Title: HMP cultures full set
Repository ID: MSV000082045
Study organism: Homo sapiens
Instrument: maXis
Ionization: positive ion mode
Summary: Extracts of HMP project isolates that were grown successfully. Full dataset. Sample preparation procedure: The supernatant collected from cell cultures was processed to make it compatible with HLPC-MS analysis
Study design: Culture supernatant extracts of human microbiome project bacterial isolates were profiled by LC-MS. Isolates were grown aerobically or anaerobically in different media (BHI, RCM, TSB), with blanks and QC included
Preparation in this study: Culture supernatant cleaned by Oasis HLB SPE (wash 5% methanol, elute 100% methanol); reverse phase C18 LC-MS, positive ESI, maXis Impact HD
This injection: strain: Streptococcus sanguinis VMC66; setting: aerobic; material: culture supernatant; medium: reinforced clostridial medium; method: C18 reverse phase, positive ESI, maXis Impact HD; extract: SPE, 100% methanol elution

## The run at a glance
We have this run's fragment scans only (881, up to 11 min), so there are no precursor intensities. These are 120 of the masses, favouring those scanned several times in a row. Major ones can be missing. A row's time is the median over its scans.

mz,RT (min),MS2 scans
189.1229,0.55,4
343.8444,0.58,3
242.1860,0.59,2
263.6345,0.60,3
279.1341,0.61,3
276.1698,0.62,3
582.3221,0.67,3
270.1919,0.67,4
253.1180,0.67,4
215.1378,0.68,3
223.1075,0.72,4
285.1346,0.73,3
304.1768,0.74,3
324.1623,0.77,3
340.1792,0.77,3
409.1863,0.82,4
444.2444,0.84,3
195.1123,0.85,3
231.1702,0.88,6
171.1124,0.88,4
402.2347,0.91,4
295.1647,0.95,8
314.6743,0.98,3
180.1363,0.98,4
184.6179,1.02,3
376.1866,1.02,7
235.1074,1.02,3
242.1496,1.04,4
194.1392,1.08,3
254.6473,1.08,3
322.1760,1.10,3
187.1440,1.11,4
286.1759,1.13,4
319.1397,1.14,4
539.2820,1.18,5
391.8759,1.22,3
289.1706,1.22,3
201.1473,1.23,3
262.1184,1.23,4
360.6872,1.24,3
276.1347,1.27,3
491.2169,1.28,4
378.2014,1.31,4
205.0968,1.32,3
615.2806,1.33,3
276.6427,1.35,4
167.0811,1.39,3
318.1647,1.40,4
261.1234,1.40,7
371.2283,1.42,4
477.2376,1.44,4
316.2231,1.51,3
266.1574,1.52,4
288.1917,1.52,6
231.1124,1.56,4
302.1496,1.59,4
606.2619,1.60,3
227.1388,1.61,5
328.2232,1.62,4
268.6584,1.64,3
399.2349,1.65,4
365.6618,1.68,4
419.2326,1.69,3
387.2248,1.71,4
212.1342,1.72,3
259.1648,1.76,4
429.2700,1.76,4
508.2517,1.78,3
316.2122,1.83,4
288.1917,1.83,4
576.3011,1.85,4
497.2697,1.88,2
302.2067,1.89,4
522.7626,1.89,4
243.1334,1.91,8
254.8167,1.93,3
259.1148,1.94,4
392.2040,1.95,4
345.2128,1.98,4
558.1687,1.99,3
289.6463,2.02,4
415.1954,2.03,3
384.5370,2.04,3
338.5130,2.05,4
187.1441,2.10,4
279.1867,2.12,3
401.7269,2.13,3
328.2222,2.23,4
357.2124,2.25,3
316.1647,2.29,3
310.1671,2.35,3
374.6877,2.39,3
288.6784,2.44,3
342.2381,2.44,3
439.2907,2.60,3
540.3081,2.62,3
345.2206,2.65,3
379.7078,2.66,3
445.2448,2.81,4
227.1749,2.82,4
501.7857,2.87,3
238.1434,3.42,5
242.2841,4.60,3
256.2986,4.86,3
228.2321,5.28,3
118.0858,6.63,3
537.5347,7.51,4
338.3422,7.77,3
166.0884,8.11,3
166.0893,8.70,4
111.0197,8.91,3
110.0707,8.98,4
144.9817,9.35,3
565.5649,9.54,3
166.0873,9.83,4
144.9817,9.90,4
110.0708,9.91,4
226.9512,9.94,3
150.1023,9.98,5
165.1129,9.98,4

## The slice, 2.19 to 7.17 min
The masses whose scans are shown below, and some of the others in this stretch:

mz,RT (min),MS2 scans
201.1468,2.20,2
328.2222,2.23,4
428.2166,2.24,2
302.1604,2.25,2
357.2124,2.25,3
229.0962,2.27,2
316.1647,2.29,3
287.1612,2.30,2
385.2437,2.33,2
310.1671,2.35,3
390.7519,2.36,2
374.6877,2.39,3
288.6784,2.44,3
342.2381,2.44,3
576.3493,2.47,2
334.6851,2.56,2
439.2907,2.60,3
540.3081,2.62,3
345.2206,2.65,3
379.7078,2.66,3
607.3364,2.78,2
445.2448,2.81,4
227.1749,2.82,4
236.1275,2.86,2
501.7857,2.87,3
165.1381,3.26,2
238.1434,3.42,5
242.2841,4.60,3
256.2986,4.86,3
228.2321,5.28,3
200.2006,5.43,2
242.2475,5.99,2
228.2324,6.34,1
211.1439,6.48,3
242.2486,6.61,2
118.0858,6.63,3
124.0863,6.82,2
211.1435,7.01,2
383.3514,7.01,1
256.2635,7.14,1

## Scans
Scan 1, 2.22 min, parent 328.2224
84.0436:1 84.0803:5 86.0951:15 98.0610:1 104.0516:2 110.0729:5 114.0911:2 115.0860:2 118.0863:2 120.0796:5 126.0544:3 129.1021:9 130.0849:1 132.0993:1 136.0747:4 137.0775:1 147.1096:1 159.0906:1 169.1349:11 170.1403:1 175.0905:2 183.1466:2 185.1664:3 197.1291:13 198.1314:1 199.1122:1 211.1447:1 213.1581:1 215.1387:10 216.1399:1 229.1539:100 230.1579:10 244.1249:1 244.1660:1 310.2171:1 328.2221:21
Likely formula C16H29N3O4 ([M+H]+, ion C16H30N3O4+). Class: Carboxylic acids and derivatives.
Possible structures for C16H29N3O4 [M+H]+ (probability): Diprotin B, CC(C)CC(NC(=O)C1CCCN1C(=O)C(N)C(C)C)C(=O)O (0.50); CCC(C)C(NC(=O)C1CCCN1C(=O)C(N)C(C)C)C(=O)O (0.31); other (0.19)
Annotated peaks: m/z 328.2221 C16H30N3O4+ (precursor); m/z 229.1539 C11H21N2O3+ (loss of C5H9NO); m/z 215.1387 C10H19N2O3+; m/z 197.1291 C10H17N2O2+; m/z 86.0951 C5H12N+; m/z 84.0803 C5H10N+

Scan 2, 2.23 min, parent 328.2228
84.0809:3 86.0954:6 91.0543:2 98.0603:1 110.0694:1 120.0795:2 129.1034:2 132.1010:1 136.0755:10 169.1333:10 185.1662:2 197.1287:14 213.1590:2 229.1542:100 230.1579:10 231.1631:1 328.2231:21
Likely formula C16H29N3O4 ([M+H]+, ion C16H30N3O4+). Class: Carboxylic acids and derivatives.
Possible structures for C16H29N3O4 [M+H]+ (probability): Diprotin B, CC(C)CC(NC(=O)C1CCCN1C(=O)C(N)C(C)C)C(=O)O (0.44); CCC(C)C(NC(=O)C1CCCN1C(=O)C(N)C(C)C)C(=O)O (0.30); other (0.26)
Annotated peaks: m/z 328.2231 C16H30N3O4+ (precursor); m/z 229.1542 C11H21N2O3+ (loss of C5H9NO); m/z 197.1287 C10H17N2O2+; m/z 169.1333 C9H17N2O+; m/z 136.0755 C8H10NO+; m/z 86.0954 C5H12N+

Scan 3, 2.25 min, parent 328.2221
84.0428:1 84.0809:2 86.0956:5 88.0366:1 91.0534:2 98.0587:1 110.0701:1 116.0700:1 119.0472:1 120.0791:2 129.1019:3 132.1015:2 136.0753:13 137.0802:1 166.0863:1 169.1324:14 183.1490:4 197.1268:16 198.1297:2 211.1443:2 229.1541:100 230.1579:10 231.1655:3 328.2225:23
Likely formula C16H29N3O4 ([M+H]+, ion C16H30N3O4+). Class: Carboxylic acids and derivatives.
Possible structures for C16H29N3O4 [M+H]+ (probability): Diprotin B, CC(C)CC(NC(=O)C1CCCN1C(=O)C(N)C(C)C)C(=O)O (0.44); CCC(C)C(NC(=O)C1CCCN1C(=O)C(N)C(C)C)C(=O)O (0.30); other (0.26)
Annotated peaks: m/z 328.2225 C16H30N3O4+ (precursor); m/z 229.1541 C11H21N2O3+ (loss of C5H9NO); m/z 197.1268 C10H17N2O2+; m/z 169.1324 C9H17N2O+; m/z 136.0753 C8H10NO+; m/z 86.0956 C5H12N+

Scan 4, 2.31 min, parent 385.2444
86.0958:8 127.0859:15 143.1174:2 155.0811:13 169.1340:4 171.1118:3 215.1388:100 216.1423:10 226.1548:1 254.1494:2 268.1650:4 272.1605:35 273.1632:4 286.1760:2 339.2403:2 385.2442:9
Likely formula C18H32N4O5 ([M+H]+, ion C18H33N4O5+). Class: Polypeptides.
Possible structures for C18H32N4O5 [M+H]+ (probability): CCC(C)C(N)C(=O)NCC(=O)N1CCCC1C(=O)NC(C(=O)O)C(C)C (in silico) (0.11); CC(C)CC(N)C(=O)NCC(=O)N1CCCC1C(=O)NC(C(=O)O)C(C)C (in silico) (0.11); other (0.78)
Annotated peaks: m/z 385.2442 C18H33N4O5+ (precursor); m/z 272.1605 C12H22N3O4+; m/z 215.1388 C10H19N2O3+; m/z 169.1340 C9H17N2O+; m/z 155.0811 C7H11N2O2+; m/z 127.0859 C6H11N2O+; m/z 86.0958 C5H12N+

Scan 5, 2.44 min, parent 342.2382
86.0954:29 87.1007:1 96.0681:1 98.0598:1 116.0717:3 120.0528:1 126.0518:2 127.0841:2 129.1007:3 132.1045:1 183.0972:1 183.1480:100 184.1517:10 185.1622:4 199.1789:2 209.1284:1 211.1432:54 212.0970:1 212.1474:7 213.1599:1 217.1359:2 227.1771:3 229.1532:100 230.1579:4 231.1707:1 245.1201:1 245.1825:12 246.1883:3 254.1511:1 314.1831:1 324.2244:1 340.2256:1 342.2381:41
Formula C17H31N3O4, ion [M+H]+. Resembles diprotin A (CCC(C)C(N)C(=O)N1CCCC1C(=O)NC(C(=O)O)C(C)CC) but not peak for peak; possibly an isomer. Compound class: Organic acids and derivatives > Carboxylic acids and derivatives.
Annotated peaks: m/z 342.2381 C17H32N3O4+ (precursor); m/z 229.1532 C11H21N2O3+; m/z 211.1432 C11H19N2O2+; m/z 183.1480 C10H19N2O+; m/z 98.0598 C5H8NO+; m/z 86.0954 C5H12N+

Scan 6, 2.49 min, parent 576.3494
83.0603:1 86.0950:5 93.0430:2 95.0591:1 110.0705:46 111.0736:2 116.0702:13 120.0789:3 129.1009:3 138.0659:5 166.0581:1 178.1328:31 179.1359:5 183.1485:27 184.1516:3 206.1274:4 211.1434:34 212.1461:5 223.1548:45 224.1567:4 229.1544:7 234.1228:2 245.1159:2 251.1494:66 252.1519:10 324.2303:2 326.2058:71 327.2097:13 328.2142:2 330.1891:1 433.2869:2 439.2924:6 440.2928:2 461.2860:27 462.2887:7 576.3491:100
Likely formula C28H45N7O6 ([M+H]+, ion C28H46N7O6+). Class: Polypeptides.
Possible structures for C28H45N7O6 [M+H]+ (probability): CC(C)CC(NC(=O)C1CCCN1C(=O)C(CC(C)C)NC(=O)C(N)Cc1cnc[nH]1)C(=O)N1CCCC1C(=O)O (0.13); CCC(C)C(NC(=O)C1CCCN1C(=O)C(NC(=O)C(N)Cc1cnc[nH]1)C(C)CC)C(=O)N1CCCC1C(=O)O (in silico) (0.04); CCC(C)C(NC(=O)C(N)Cc1cnc[nH]1)C(=O)N1CCCC1C(=O)NC(CC(C)C)C(=O)N1CCCC1C(=O)O (in silico) (0.03); other (0.80)
Annotated peaks: m/z 576.3491 C28H46N7O6+ (precursor); m/z 229.1544 C11H21N2O3+; m/z 211.1434 C11H19N2O2+; m/z 206.1274 C11H16N3O+; m/z 183.1485 C10H19N2O+; m/z 178.1328 C10H16N3+; m/z 138.0659 C6H8N3O+; m/z 116.0702 C5H10NO2+; m/z 110.0705 C5H8N3+; m/z 86.0950 C5H12N+

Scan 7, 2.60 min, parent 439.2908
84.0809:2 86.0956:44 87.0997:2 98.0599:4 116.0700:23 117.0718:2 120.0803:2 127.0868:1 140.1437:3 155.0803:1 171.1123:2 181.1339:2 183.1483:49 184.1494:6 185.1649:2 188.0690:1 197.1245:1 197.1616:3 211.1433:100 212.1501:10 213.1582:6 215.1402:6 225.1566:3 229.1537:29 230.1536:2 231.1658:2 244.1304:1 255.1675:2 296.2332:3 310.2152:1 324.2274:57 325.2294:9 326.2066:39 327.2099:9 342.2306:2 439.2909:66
Likely formula C22H38N4O5 ([M+H]+, ion C22H39N4O5+). Class: Polypeptides.
Possible structures for C22H38N4O5 [M+H]+ (probability): CC(C)CC(N)C(=O)N1CCCC1C(=O)NC(CC(C)C)C(=O)N1CCCC1C(=O)O (in silico) (0.07); CCC(C)C(N)C(=O)N1CCCC1C(=O)NC(CC(C)C)C(=O)N1CCCC1C(=O)O (in silico) (0.04); CCC(C)C(NC(=O)C1CCCN1C(=O)C(N)CC(C)C)C(=O)N1CCCC1C(=O)O (in silico) (0.03); other (0.86)
Annotated peaks: m/z 439.2909 C22H39N4O5+ (precursor); m/z 326.2066 C16H28N3O4+; m/z 324.2274 C17H30N3O3+; m/z 229.1537 C11H21N2O3+; m/z 213.1582 C11H21N2O2+; m/z 211.1433 C11H19N2O2+; m/z 183.1483 C10H19N2O+; m/z 116.0700 C5H10NO2+; m/z 98.0599 C5H8NO+; m/z 86.0956 C5H12N+

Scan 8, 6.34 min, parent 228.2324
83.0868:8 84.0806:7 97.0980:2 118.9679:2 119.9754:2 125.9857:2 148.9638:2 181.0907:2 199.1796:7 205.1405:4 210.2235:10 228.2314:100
Tentative composition C14H30NO+.

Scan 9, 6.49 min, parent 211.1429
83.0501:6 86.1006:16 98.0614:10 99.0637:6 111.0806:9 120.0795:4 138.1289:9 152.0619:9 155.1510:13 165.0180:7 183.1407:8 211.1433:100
The ion is C11H19N2O2+. This scan alone may not settle the call.

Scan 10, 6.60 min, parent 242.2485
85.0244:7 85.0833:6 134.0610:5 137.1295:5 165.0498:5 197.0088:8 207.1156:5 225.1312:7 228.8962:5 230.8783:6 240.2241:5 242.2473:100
Tentative composition C15H32NO+. This scan alone may not settle the call.

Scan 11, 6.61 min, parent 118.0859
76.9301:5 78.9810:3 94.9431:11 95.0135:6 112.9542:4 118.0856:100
Tentative composition C5H12NO2+.

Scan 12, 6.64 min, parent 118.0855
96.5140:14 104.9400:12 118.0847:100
Tentative composition C5H12NO2+. This scan alone may not settle the call.

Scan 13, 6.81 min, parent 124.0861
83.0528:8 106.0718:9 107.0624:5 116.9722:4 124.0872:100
Tentative composition C6H10N3+.

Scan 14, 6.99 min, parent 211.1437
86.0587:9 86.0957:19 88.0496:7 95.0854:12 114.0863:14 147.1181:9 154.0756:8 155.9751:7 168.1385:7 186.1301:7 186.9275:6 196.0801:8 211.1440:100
Tentative composition C11H19N2O2+.

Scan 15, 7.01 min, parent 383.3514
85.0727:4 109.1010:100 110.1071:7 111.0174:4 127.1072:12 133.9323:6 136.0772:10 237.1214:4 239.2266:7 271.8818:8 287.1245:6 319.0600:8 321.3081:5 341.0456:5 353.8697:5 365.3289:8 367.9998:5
Tentative composition C24H47O3+.
Possible structures for C24H46O3 [M+H]+ (probability): 4-(oxolan-2-yl)butan-2-yl hexadecanoate, CCCCCCCCCCCCCCCC(=O)OC(C)CCC1CCCO1 (0.07); CCCCCCCCCCCCCCCC(=O)OC(C)C1CCC(O)CC1 (in silico) (0.04); other (0.89)
Annotated peaks: m/z 109.1010 C8H13+

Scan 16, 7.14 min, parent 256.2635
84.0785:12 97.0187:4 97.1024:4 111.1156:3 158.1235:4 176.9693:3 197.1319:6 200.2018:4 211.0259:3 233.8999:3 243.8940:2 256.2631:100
Tentative composition C16H34NO+.

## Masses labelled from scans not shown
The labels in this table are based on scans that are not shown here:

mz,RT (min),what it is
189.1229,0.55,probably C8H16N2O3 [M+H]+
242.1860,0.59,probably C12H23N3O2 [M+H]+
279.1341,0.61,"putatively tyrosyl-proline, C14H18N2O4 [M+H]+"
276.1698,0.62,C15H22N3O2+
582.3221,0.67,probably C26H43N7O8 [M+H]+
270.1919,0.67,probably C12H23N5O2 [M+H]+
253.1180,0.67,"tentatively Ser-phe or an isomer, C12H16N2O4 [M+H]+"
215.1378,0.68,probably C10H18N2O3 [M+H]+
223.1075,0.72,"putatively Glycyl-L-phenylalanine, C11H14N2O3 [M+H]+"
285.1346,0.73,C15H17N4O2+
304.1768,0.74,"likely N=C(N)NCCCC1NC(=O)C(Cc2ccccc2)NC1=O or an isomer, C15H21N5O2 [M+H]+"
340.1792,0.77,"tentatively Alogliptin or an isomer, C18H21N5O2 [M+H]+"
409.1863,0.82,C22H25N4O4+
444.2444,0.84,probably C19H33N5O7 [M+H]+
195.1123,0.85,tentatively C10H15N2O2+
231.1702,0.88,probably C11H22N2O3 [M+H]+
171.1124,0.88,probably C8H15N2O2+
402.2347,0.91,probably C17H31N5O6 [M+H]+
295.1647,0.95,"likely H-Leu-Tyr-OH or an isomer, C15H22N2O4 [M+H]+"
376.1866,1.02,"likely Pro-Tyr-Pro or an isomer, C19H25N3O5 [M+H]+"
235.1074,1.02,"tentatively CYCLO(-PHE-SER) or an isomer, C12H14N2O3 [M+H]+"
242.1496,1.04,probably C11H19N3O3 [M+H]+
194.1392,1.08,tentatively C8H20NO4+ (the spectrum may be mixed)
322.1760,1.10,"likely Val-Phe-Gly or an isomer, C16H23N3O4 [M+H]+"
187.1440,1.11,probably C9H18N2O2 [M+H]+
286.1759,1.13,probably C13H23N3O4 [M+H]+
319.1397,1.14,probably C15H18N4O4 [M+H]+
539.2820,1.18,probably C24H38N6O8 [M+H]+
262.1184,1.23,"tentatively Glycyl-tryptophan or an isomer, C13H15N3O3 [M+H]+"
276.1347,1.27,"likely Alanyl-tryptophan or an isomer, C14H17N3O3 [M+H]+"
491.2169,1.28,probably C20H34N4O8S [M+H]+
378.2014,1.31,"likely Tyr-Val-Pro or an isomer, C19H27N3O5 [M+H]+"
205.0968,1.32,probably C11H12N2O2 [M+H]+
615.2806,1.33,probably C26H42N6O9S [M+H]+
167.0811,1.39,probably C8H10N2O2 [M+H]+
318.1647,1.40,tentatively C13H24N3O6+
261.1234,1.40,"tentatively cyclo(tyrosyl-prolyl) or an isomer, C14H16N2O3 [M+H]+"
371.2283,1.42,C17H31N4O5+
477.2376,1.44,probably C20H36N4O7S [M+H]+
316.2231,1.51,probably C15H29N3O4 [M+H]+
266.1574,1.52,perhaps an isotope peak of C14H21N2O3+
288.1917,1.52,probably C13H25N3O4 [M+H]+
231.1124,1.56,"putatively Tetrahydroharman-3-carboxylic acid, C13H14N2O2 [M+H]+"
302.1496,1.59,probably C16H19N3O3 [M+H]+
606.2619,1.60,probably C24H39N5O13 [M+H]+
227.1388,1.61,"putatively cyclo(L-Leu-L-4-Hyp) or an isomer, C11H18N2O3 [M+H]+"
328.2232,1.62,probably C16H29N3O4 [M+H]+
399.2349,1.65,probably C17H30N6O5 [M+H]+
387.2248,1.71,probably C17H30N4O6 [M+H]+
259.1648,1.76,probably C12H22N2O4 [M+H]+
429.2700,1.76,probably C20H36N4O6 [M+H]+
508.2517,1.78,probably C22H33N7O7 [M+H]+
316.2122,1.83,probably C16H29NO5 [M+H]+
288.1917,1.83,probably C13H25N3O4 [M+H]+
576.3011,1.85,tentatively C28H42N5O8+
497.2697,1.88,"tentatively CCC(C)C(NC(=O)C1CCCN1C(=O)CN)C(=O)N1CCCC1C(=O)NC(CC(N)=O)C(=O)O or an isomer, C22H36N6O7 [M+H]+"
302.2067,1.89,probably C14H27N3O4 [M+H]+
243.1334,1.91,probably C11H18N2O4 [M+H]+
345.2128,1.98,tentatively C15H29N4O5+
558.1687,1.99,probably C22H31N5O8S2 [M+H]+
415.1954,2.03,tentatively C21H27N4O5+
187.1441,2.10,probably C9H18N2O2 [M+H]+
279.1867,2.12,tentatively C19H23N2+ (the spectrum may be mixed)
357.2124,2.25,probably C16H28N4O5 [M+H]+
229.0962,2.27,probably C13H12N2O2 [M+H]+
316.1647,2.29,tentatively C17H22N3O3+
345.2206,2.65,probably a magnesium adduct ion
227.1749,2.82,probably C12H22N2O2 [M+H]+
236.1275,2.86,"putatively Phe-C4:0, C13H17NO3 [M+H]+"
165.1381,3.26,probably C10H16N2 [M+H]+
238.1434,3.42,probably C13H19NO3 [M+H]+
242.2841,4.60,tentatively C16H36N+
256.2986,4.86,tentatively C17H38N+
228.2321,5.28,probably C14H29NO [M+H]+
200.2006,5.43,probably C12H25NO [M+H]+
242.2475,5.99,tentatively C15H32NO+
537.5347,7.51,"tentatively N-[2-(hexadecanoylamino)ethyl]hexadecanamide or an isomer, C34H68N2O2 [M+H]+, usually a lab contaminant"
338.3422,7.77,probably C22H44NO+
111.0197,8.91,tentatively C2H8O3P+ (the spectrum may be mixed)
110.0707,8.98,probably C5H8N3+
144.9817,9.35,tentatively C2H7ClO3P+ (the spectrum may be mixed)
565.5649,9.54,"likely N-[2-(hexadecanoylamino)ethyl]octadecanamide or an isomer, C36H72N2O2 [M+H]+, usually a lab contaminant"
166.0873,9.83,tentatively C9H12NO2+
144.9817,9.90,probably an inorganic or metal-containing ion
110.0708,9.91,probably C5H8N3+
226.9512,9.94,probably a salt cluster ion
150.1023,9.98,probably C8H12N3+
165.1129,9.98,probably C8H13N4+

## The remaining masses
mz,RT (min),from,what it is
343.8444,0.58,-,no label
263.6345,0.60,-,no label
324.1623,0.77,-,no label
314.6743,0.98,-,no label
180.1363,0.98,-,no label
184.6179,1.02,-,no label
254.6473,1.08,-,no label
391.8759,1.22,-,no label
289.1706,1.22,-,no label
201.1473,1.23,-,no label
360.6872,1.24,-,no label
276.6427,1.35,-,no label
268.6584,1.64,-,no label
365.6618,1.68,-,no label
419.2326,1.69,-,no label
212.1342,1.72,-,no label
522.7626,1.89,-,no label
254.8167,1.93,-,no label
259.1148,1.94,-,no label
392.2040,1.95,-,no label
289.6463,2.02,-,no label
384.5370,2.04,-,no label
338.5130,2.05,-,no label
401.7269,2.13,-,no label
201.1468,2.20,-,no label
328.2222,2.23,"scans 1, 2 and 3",probably C16H29N3O4 [M+H]+
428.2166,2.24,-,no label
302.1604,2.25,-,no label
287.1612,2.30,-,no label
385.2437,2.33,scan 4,probably C18H32N4O5 [M+H]+
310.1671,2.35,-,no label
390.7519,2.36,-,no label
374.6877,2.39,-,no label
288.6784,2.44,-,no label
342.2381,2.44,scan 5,"tentatively diprotin A or an isomer, C17H31N3O4 [M+H]+"
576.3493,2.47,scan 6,probably C28H45N7O6 [M+H]+
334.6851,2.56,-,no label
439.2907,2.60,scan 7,probably C22H38N4O5 [M+H]+
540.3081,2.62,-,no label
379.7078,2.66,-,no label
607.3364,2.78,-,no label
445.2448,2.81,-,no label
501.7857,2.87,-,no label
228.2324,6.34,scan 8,tentatively C14H30NO+
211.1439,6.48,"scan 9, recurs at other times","probably C11H19N2O2+ (perhaps background, or a peak's tail)"
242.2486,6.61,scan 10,tentatively C15H32NO+
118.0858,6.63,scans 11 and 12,tentatively C5H12NO2+
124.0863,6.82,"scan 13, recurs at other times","tentatively C6H10N3+ (perhaps background, or a peak's tail)"
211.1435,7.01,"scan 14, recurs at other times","tentatively C11H19N2O2+ (perhaps background, or a peak's tail)"
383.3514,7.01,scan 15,tentatively C24H47O3+
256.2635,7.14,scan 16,tentatively C16H34NO+
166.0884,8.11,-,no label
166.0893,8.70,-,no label